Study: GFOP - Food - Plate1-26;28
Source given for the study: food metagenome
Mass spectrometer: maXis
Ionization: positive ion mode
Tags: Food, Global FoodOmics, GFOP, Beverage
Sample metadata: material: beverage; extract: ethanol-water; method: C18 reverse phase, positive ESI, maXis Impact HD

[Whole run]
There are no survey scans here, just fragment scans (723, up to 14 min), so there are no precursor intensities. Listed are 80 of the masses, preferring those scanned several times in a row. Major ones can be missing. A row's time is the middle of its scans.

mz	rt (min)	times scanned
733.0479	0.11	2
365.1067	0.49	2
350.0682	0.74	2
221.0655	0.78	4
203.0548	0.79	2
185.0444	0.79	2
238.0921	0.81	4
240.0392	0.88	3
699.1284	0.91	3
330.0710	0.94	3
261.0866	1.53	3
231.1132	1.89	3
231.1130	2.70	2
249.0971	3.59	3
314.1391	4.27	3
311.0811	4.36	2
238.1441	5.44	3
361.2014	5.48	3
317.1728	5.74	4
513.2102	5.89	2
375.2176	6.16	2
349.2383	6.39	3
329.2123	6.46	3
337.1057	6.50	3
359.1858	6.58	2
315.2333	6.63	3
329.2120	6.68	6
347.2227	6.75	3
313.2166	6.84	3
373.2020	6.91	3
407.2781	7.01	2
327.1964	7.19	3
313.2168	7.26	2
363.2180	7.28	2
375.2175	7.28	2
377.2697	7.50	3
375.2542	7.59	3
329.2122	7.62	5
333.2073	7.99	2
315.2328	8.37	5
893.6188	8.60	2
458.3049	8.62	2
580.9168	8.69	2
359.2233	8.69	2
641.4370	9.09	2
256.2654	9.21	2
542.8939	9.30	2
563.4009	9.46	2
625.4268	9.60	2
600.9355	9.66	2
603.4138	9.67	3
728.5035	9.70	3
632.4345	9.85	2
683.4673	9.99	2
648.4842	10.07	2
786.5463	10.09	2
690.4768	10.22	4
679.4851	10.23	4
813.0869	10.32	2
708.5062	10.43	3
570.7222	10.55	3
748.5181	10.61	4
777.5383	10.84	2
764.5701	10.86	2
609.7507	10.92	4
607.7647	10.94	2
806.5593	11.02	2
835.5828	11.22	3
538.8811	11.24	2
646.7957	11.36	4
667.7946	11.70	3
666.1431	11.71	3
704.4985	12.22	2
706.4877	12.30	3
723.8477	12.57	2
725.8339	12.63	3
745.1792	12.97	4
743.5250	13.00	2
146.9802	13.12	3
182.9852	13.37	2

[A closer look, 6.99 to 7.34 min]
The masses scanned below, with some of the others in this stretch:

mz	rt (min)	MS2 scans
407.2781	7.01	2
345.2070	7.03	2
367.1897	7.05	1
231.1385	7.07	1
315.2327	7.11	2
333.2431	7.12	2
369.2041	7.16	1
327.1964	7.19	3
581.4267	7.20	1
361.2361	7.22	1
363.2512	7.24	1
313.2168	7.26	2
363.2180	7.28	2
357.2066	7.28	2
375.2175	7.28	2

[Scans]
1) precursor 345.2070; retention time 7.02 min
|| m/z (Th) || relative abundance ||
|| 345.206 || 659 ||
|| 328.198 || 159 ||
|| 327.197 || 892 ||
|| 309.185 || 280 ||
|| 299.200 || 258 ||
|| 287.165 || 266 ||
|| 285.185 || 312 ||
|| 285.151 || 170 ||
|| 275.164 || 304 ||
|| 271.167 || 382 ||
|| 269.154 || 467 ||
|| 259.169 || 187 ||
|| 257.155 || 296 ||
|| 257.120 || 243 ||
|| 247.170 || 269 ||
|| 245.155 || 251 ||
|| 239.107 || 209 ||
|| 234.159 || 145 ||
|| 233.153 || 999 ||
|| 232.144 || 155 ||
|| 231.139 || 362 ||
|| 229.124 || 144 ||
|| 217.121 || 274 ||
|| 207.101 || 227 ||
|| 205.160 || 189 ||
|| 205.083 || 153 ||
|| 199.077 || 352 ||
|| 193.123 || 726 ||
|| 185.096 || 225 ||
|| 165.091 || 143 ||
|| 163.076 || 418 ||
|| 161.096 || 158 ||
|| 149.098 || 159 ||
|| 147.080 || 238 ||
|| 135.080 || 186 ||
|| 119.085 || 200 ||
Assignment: Composition C21H29O4+; not identified further. Confidence 1.00. Class: Benzopyrans.
Peak formulas, by exact mass:
135.080 = C9H11O+
147.080 = C10H11O+
161.096 = C11H13O+
163.076 = C10H11O2+
165.091 = C10H13O2+
185.096 = C13H13O+
193.123 = C12H17O2+
205.160 = C14H21O+
207.101 = C12H15O3+
229.124 = C15H17O2+
231.139 = C15H19O2+
233.153 = C15H21O2+
245.155 = C16H21O2+
247.170 = C16H23O2+ (loss of C5H6O2)
257.155 = C17H21O2+ (loss of C4H8O2)
259.169 = C17H23O2+ (loss of C4H6O2)
269.154 = C18H21O2+ (loss of C3H8O2)
275.164 = C17H23O3+ (loss of C4H6O)
285.185 = C19H25O2+ (loss of C2H4O2)
287.165 = C18H23O3+ (loss of C3H6O)
299.200 = C20H27O2+ (loss of CH2O2)
309.185 = C21H25O2+ (loss of 2 H2O)
327.197 = C21H27O3+ (loss of H2O)
345.206 = C21H29O4+ (precursor)

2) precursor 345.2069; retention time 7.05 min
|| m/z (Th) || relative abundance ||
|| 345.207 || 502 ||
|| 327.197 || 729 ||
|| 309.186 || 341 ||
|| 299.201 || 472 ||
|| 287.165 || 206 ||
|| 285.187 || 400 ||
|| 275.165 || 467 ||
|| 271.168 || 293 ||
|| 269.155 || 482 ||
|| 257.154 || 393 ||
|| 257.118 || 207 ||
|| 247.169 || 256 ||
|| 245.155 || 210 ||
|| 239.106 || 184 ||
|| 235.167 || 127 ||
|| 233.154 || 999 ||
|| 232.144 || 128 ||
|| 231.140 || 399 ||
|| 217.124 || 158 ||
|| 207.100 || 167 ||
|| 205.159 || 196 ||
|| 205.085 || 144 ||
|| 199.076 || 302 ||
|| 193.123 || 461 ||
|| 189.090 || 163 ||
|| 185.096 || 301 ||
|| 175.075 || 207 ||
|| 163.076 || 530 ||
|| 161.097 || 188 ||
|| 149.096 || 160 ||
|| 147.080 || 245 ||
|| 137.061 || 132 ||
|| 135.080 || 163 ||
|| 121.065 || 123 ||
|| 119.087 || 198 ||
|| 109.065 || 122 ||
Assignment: Composition C21H29O4+; not identified further. Confidence 0.99.
Peak formulas, by exact mass:
109.065 = C7H9O+
121.065 = C8H9O+
135.080 = C9H11O+
147.080 = C10H11O+
149.096 = C10H13O+
163.076 = C10H11O2+
175.075 = C11H11O2+
185.096 = C13H13O+
189.090 = C12H13O2+
193.123 = C12H17O2+
199.076 = C13H11O2+
205.159 = C14H21O+
233.154 = C15H21O2+
245.155 = C16H21O2+
247.169 = C16H23O2+ (loss of C5H6O2)
257.118 = C16H17O3+ (loss of C5H12O)
257.154 = C17H21O2+ (loss of C4H8O2)
269.155 = C18H21O2+ (loss of C3H8O2)
275.165 = C17H23O3+ (loss of C4H6O)
285.187 = C19H25O2+ (loss of C2H4O2)
287.165 = C18H23O3+ (loss of C3H6O)
299.201 = C20H27O2+ (loss of CH2O2)
309.186 = C21H25O2+ (loss of 2 H2O)
327.197 = C21H27O3+ (loss of H2O)
345.207 = C21H29O4+ (precursor)

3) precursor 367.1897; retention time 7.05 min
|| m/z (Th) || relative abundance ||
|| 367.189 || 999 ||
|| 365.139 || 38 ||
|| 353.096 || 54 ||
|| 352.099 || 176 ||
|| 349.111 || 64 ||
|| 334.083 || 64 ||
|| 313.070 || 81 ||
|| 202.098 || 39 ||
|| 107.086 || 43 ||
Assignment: Composition C21H28NaO4+; not identified further. This ion alone may not settle the call.

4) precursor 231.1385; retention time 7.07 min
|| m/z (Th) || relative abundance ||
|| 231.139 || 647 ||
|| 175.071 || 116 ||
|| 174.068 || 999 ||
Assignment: C15H19O2+; most likely C15H18O2 as [M+H]+. No structure assigned. Confidence 0.99.
Peak formulas, by exact mass:
174.068 = C11H10O2+•
231.139 = C15H19O2+ (precursor)

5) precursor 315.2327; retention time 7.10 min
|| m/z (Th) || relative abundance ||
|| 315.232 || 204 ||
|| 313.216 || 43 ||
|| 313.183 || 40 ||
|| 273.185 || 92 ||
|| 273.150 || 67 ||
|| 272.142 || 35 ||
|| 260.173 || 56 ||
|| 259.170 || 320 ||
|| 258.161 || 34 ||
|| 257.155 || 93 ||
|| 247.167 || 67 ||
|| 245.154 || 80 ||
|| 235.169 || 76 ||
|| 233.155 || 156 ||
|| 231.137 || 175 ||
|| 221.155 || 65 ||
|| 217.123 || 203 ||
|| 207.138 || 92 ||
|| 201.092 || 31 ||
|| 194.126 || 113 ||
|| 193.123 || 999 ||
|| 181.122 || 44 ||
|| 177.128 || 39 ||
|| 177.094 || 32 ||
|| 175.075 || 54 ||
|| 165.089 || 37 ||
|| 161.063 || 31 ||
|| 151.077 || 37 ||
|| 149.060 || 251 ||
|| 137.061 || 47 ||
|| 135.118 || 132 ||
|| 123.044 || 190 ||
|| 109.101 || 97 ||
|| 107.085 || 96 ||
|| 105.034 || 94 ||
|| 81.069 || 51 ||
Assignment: Composition C21H31O2+; not identified further. Confidence 1.00.
Peak formulas, by exact mass:
81.069 = C6H9+
105.034 = C7H5O+
107.085 = C8H11+
109.101 = C8H13+
123.044 = C7H7O2+
135.118 = C10H15+
149.060 = C9H9O2+
175.075 = C11H11O2+
181.122 = C11H17O2+
193.123 = C12H17O2+
207.138 = C13H19O2+
217.123 = C14H17O2+ (loss of C7H14)
221.155 = C14H21O2+ (loss of C7H10)
231.137 = C15H19O2+ (loss of C6H12)
233.155 = C15H21O2+ (loss of C6H10)
235.169 = C15H23O2+ (loss of C6H8)
245.154 = C16H21O2+ (loss of C5H10)
257.155 = C17H21O2+ (loss of C4H10)
259.170 = C17H23O2+ (loss of C4H8)
273.185 = C18H25O2+ (loss of C3H6)
315.232 = C21H31O2+ (precursor)

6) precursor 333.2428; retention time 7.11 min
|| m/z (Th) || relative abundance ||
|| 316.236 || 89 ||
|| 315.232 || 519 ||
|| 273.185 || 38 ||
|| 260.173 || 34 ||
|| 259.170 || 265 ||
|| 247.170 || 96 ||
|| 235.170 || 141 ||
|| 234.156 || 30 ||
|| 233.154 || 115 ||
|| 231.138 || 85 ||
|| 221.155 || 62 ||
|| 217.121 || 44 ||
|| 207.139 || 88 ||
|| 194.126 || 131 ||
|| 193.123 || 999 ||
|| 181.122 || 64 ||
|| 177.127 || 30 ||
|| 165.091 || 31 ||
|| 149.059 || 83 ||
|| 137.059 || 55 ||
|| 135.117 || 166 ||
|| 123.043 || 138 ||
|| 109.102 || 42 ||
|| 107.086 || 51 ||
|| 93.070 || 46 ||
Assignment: Composition C21H33O3+; not identified further. Confidence 0.99.
Peak formulas, by exact mass:
93.070 = C7H9+
107.086 = C8H11+
109.102 = C8H13+
123.043 = C7H7O2+
135.117 = C10H15+
149.059 = C9H9O2+
181.122 = C11H17O2+
193.123 = C12H17O2+
207.139 = C13H19O2+
217.121 = C14H17O2+
221.155 = C14H21O2+
231.138 = C15H19O2+
233.154 = C15H21O2+
235.170 = C15H23O2+ (loss of C6H10O)
247.170 = C16H23O2+ (loss of C5H10O)
259.170 = C17H23O2+ (loss of C4H10O)
315.232 = C21H31O2+ (loss of H2O)

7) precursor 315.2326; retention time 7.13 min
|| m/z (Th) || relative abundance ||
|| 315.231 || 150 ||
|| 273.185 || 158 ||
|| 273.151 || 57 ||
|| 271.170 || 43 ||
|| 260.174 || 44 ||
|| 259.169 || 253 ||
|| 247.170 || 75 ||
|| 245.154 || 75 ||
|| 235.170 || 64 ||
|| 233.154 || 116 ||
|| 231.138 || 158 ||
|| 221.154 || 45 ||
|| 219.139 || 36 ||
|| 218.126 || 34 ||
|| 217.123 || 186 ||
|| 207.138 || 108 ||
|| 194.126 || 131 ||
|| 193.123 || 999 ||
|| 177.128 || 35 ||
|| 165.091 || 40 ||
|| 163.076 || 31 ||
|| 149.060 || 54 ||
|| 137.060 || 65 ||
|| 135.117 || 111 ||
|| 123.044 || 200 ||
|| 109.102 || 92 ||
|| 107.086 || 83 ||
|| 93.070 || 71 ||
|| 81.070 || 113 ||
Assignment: Composition C21H31O2+; not identified further. Confidence 1.00.
Peak formulas, by exact mass:
81.070 = C6H9+
93.070 = C7H9+
107.086 = C8H11+
109.102 = C8H13+
123.044 = C7H7O2+
135.117 = C10H15+
137.060 = C8H9O2+
149.060 = C9H9O2+
165.091 = C10H13O2+
193.123 = C12H17O2+
207.138 = C13H19O2+
217.123 = C14H17O2+ (loss of C7H14)
221.154 = C14H21O2+ (loss of C7H10)
231.138 = C15H19O2+ (loss of C6H12)
233.154 = C15H21O2+ (loss of C6H10)
235.170 = C15H23O2+ (loss of C6H8)
245.154 = C16H21O2+ (loss of C5H10)
247.170 = C16H23O2+ (loss of C5H8)
259.169 = C17H23O2+ (loss of C4H8)
271.170 = C18H23O2+ (loss of C3H8)
273.185 = C18H25O2+ (loss of C3H6)
315.231 = C21H31O2+ (precursor)

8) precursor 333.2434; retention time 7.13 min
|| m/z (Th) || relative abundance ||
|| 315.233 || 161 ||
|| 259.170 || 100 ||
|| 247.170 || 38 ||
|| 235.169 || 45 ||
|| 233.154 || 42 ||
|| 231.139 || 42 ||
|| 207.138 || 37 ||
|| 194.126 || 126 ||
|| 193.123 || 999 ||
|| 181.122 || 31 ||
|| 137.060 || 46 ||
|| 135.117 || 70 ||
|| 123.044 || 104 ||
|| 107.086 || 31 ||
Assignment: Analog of Cannabidiol (C=C(C)C1CCC(C)=CC1c1c(O)cc(CCCCC)cc1O); mass difference +18.0106, +H2O. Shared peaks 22, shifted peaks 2. Ion formula C21H33O3+. The scaffold is a hypothesis.
Peak formulas, by exact mass:
107.086 = C8H11+
123.044 = C7H7O2+
135.117 = C10H15+
137.060 = C8H9O2+
181.122 = C11H17O2+
193.123 = C12H17O2+
207.138 = C13H19O2+
231.139 = C15H19O2+
233.154 = C15H21O2+
235.169 = C15H23O2+ (loss of C6H10O)
247.170 = C16H23O2+ (loss of C5H10O)
259.170 = C17H23O2+ (loss of C4H10O)
315.233 = C21H31O2+ (loss of H2O)

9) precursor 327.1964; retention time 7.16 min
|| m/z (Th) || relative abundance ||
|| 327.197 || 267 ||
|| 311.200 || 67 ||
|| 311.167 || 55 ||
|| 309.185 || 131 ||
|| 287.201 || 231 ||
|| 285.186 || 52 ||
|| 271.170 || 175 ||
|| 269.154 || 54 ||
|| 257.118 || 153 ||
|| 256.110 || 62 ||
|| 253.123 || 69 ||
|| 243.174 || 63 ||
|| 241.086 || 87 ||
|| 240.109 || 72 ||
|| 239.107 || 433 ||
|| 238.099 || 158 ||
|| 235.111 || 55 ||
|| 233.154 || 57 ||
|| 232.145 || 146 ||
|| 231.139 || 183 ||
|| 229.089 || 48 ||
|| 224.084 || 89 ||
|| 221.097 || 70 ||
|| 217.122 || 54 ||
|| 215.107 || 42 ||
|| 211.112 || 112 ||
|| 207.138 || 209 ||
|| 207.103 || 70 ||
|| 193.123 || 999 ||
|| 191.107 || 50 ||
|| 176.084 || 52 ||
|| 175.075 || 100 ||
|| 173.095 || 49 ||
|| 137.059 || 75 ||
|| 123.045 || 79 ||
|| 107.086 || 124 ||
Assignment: Composition C21H27O3+; not identified further. Confidence 0.94.
Peak formulas, by exact mass:
107.086 = C8H11+
123.045 = C7H7O2+
137.059 = C8H9O2+
173.095 = C12H13O+
175.075 = C11H11O2+
191.107 = C12H15O2+
193.123 = C12H17O2+
207.103 = C12H15O3+
207.138 = C13H19O2+
211.112 = C15H15O+
215.107 = C14H15O2+
217.122 = C14H17O2+
231.139 = C15H19O2+ (loss of C6H8O)
232.145 = C15H20O2+•
233.154 = C15H21O2+ (loss of C6H6O)
238.099 = C16H14O2+•
239.107 = C16H15O2+ (loss of C5H12O)
241.086 = C15H13O3+ (loss of C6H14)
243.174 = C17H23O+ (loss of C4H4O2)
253.123 = C17H17O2+ (loss of C4H10O)
257.118 = C16H17O3+ (loss of C5H10)
269.154 = C18H21O2+ (loss of C3H6O)
271.170 = C18H23O2+ (loss of C3H4O)
285.186 = C19H25O2+ (loss of C2H2O)
309.185 = C21H25O2+ (loss of H2O)
327.197 = C21H27O3+ (precursor)

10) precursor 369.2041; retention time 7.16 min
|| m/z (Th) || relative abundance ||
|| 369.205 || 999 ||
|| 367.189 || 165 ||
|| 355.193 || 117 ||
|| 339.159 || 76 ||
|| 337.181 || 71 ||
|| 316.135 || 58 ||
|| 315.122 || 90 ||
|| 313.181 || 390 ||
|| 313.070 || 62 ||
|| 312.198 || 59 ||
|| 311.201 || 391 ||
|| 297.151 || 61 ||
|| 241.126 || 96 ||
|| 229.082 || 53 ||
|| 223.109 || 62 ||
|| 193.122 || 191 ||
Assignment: Formula candidates: C23H29O4+ 0.19.

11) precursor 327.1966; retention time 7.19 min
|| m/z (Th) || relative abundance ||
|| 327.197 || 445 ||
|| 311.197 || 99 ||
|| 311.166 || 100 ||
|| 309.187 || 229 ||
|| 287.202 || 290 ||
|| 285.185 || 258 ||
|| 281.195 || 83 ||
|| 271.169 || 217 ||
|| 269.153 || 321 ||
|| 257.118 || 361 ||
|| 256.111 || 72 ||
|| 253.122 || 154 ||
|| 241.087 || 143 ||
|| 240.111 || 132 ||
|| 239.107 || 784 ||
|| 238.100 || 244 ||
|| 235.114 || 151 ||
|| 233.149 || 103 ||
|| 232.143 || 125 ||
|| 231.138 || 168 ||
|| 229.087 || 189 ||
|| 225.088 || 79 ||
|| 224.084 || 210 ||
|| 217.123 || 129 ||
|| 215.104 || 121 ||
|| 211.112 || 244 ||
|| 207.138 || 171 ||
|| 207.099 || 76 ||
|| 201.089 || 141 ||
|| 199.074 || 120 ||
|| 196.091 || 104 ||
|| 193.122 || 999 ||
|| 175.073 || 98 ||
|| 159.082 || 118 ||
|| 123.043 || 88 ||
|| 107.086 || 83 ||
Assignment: Composition C21H27O3+; not identified further. Confidence 0.94.
Peak formulas, by exact mass:
107.086 = C8H11+
193.122 = C12H17O2+
207.138 = C13H19O2+
211.112 = C15H15O+
217.123 = C14H17O2+
224.084 = C15H12O2+•
229.087 = C14H13O3+ (loss of C7H14)
231.138 = C15H19O2+ (loss of C6H8O)
238.100 = C16H14O2+•
239.107 = C16H15O2+ (loss of C5H12O)
241.087 = C15H13O3+ (loss of C6H14)
253.122 = C17H17O2+ (loss of C4H10O)
257.118 = C16H17O3+ (loss of C5H10)
269.153 = C18H21O2+ (loss of C3H6O)
271.169 = C18H23O2+ (loss of C3H4O)
285.185 = C19H25O2+ (loss of C2H2O)
311.166 = C20H23O3+ (loss of CH4)
327.197 = C21H27O3+ (precursor)

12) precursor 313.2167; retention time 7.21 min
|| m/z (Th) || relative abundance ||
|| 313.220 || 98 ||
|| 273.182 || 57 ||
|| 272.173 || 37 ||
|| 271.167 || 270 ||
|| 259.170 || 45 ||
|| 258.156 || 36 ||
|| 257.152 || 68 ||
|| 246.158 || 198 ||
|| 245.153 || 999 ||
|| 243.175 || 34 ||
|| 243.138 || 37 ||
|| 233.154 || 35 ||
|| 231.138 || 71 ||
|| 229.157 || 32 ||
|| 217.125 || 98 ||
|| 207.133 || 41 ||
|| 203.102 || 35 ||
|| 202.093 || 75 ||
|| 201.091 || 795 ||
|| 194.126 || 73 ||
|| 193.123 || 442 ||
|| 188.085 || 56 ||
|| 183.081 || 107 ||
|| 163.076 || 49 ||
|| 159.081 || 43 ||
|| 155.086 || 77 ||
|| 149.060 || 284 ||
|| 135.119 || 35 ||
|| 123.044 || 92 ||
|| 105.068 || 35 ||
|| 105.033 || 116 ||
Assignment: Composition C21H29O2+; not identified further. Confidence 1.00.
Peak formulas, by exact mass:
105.033 = C7H5O+
123.044 = C7H7O2+
149.060 = C9H9O2+
155.086 = C12H11+
159.081 = C11H11O+
163.076 = C10H11O2+
183.081 = C13H11O+
193.123 = C12H17O2+
201.091 = C13H13O2+
231.138 = C15H19O2+ (loss of C6H10)
245.153 = C16H21O2+ (loss of C5H8)
259.170 = C17H23O2+ (loss of C4H6)
313.220 = C21H29O2+ (precursor)
Structure candidates, most likely first:
22% 11-Hydroxy-THC, CCCCCc1cc(O)c2c(c1)OC(C)(C)C1CCC(CO)=CC21 as [M+H-H2O]+
13% 7-Hydroxycannabidiol, C=C(C)C1CCC(CO)=CC1c1c(O)cc(CCCCC)cc1O as [M+H-H2O]+
10% C=C(C)C1CCC(C)=C2Oc3cc(CCCCC)cc(O)c3C21 as [M+H]+
9% 8-Hydroxy-delta-9-THC, CCCCCc1cc(O)c2c(c1)OC(C)(C)C1CC(O)C(C)=CC21 as [M+H-H2O]+
46% none of these

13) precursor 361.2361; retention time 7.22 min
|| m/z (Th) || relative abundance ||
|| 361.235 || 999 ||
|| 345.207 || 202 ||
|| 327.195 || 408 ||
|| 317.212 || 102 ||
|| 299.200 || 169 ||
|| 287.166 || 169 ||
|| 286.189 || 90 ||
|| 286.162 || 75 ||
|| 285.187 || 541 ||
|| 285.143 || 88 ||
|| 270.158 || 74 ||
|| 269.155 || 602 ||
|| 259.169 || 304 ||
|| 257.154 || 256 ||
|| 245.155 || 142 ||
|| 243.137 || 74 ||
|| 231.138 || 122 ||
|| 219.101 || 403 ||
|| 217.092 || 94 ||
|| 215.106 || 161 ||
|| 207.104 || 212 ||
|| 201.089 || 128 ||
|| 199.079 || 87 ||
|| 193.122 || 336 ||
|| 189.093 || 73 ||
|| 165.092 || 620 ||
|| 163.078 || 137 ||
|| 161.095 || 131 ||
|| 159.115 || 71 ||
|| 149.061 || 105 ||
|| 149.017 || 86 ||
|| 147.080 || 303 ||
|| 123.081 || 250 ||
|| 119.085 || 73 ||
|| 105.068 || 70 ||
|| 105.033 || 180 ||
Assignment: Tentative composition C22H33O4+. This spectrum alone may not be enough to confirm it. Confidence 0.62.
Peak formulas, by exact mass:
105.033 = C7H5O+
119.085 = C9H11+
123.081 = C8H11O+
147.080 = C10H11O+
165.092 = C10H13O2+
193.122 = C12H17O2+
215.106 = C14H15O2+
219.101 = C13H15O3+
231.138 = C15H19O2+
243.137 = C16H19O2+
245.155 = C16H21O2+
257.154 = C17H21O2+
259.169 = C17H23O2+
287.166 = C18H23O3+ (loss of C4H10O)
299.200 = C20H27O2+ (loss of C2H6O2)
317.212 = C20H29O3+ (loss of C2H4O)
327.195 = C21H27O3+
345.207 = C21H29O4+ (loss of CH4)
361.235 = C22H33O4+ (precursor)

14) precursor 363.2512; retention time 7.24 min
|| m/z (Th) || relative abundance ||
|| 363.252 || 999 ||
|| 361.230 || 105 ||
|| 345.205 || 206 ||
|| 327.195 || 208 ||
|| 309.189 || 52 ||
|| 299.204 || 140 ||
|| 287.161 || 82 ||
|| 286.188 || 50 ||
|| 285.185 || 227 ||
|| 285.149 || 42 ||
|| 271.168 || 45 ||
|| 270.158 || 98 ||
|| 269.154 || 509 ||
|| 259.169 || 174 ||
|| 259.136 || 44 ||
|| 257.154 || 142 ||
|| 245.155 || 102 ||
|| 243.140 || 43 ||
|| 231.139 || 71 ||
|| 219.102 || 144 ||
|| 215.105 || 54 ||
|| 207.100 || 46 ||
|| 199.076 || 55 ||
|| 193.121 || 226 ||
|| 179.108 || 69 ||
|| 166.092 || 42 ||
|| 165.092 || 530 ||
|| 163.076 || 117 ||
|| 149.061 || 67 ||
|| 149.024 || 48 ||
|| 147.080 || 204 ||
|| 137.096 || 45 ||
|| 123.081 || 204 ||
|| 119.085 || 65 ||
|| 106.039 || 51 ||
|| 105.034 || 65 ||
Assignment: Tentative composition C22H35O4+. This spectrum alone may not be enough to confirm it. Confidence 0.78.
Peak formulas, by exact mass:
105.034 = C7H5O+
119.085 = C9H11+
123.081 = C8H11O+
137.096 = C9H13O+
147.080 = C10H11O+
149.024 = C8H5O3+
163.076 = C10H11O2+
165.092 = C10H13O2+
179.108 = C11H15O2+
199.076 = C13H11O2+
219.102 = C13H15O3+
231.139 = C15H19O2+
245.155 = C16H21O2+
259.169 = C17H23O2+
285.185 = C19H25O2+
363.252 = C22H35O4+ (precursor)
Structure candidates for C22H34O4 [M+H]+, most likely first:
8% CC1C(=O)OC2CC3C4CCC5CC(O)C(O)CC5(C)C4CCC3(C)C21
4% CC(C(=O)O)C1CCC2C3CCC4CC(O)CCC4(C)C3C(=O)CC12C
88% none of these

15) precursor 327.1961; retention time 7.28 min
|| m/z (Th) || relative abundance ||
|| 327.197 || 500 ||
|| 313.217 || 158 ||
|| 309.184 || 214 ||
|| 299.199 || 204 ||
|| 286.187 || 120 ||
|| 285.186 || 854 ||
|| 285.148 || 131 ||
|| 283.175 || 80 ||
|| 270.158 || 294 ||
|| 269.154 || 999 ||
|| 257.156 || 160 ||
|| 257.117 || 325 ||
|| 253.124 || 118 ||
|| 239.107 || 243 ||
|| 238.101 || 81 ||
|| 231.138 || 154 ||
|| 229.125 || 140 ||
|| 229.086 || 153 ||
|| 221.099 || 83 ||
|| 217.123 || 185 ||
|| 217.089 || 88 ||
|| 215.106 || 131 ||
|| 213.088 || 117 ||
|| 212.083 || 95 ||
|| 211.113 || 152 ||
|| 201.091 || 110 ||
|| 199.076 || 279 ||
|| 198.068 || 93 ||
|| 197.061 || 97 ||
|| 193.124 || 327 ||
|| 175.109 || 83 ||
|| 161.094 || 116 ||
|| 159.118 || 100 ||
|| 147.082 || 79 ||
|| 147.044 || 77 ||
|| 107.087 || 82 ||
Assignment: Composition C21H27O3+; not identified further. Confidence 0.93.
Peak formulas, by exact mass:
147.044 = C9H7O2+
159.118 = C12H15+
199.076 = C13H11O2+
201.091 = C13H13O2+
211.113 = C15H15O+
215.106 = C14H15O2+
217.123 = C14H17O2+
229.086 = C14H13O3+ (loss of C7H14)
231.138 = C15H19O2+ (loss of C6H8O)
239.107 = C16H15O2+ (loss of C5H12O)
253.124 = C17H17O2+ (loss of C4H10O)
257.117 = C16H17O3+ (loss of C5H10)
269.154 = C18H21O2+ (loss of C3H6O)
285.148 = C18H21O3+ (loss of C3H6)
285.186 = C19H25O2+ (loss of C2H2O)
299.199 = C20H27O2+ (loss of CO)
309.184 = C21H25O2+ (loss of H2O)
327.197 = C21H27O3+ (precursor)
Structure candidates for C21H26O3 [M+H]+, most likely first:
10% CC1CCC2(C)C3(C)CC(=O)CC24c2c(ccc(O)c2CC14C)O3
5% 8-hydroxycannabinol, CCCCCc1cc(O)c2c(c1)OC(C)(C)c1cc(O)c(C)cc1-2
85% none of these

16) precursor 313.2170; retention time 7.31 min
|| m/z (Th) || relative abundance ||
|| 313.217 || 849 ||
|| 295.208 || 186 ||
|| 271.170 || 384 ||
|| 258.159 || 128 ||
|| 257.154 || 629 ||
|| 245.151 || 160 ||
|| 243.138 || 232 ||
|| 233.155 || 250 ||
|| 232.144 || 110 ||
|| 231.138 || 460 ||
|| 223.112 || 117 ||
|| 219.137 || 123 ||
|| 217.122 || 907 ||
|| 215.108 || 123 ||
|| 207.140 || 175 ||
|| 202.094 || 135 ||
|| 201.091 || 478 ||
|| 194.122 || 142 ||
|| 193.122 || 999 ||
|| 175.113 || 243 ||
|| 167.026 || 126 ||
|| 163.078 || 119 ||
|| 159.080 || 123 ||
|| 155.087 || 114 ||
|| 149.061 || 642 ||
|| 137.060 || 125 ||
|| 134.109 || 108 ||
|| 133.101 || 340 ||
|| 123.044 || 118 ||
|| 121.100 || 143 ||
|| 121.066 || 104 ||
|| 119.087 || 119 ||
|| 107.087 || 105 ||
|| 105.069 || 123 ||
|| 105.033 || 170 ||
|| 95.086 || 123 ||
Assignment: Composition C21H29O2+; not identified further. Confidence 0.95.
Peak formulas, by exact mass:
95.086 = C7H11+
105.033 = C7H5O+
121.066 = C8H9O+
123.044 = C7H7O2+
133.101 = C10H13+
134.109 = C10H14+•
137.060 = C8H9O2+
159.080 = C11H11O+
193.122 = C12H17O2+
201.091 = C13H13O2+
215.108 = C14H15O2+ (loss of C7H14)
217.122 = C14H17O2+ (loss of C7H12)
219.137 = C14H19O2+ (loss of C7H10)
231.138 = C15H19O2+ (loss of C6H10)
233.155 = C15H21O2+ (loss of C6H8)
243.138 = C16H19O2+ (loss of C5H10)
257.154 = C17H21O2+ (loss of C4H8)
271.170 = C18H23O2+ (loss of C3H6)
313.217 = C21H29O2+ (precursor)
Structure candidates for C21H30O3 [M+H-H2O]+, most likely first:
30% 11-Hydroxy-THC, CCCCCc1cc(O)c2c(c1)OC(C)(C)C1CCC(CO)=CC21
14% 7-Hydroxycannabidiol, C=C(C)C1CCC(CO)=CC1c1c(O)cc(CCCCC)cc1O
12% Cannabielsoin, C=C(C)C1CCC(C)(O)C2Oc3cc(CCCCC)cc(O)c3C12
9% 6beta-hydroxycannabidiol, C=C(C)C1CC(O)C(C)=CC1c1c(O)cc(CCCCC)cc1O
6% CCCCCc1cc(O)c2c(c1)OC(C)(CC(O)C=C(C)C)C=C2
29% none of these

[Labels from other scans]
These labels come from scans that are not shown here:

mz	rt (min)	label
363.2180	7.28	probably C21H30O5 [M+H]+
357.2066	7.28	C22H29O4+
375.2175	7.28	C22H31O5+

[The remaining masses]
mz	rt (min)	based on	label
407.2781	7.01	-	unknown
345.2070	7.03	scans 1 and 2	C21H29O4+
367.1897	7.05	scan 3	probably C21H28NaO4+
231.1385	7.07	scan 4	probably C15H18O2 [M+H]+
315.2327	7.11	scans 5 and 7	C21H31O2+
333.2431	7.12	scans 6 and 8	C21H33O3+
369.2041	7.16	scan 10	unknown
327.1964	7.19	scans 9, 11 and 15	C21H27O3+
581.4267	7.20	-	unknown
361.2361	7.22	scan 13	tentatively C22H33O4+
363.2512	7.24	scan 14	tentatively C22H35O4+
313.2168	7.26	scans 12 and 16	C21H29O2+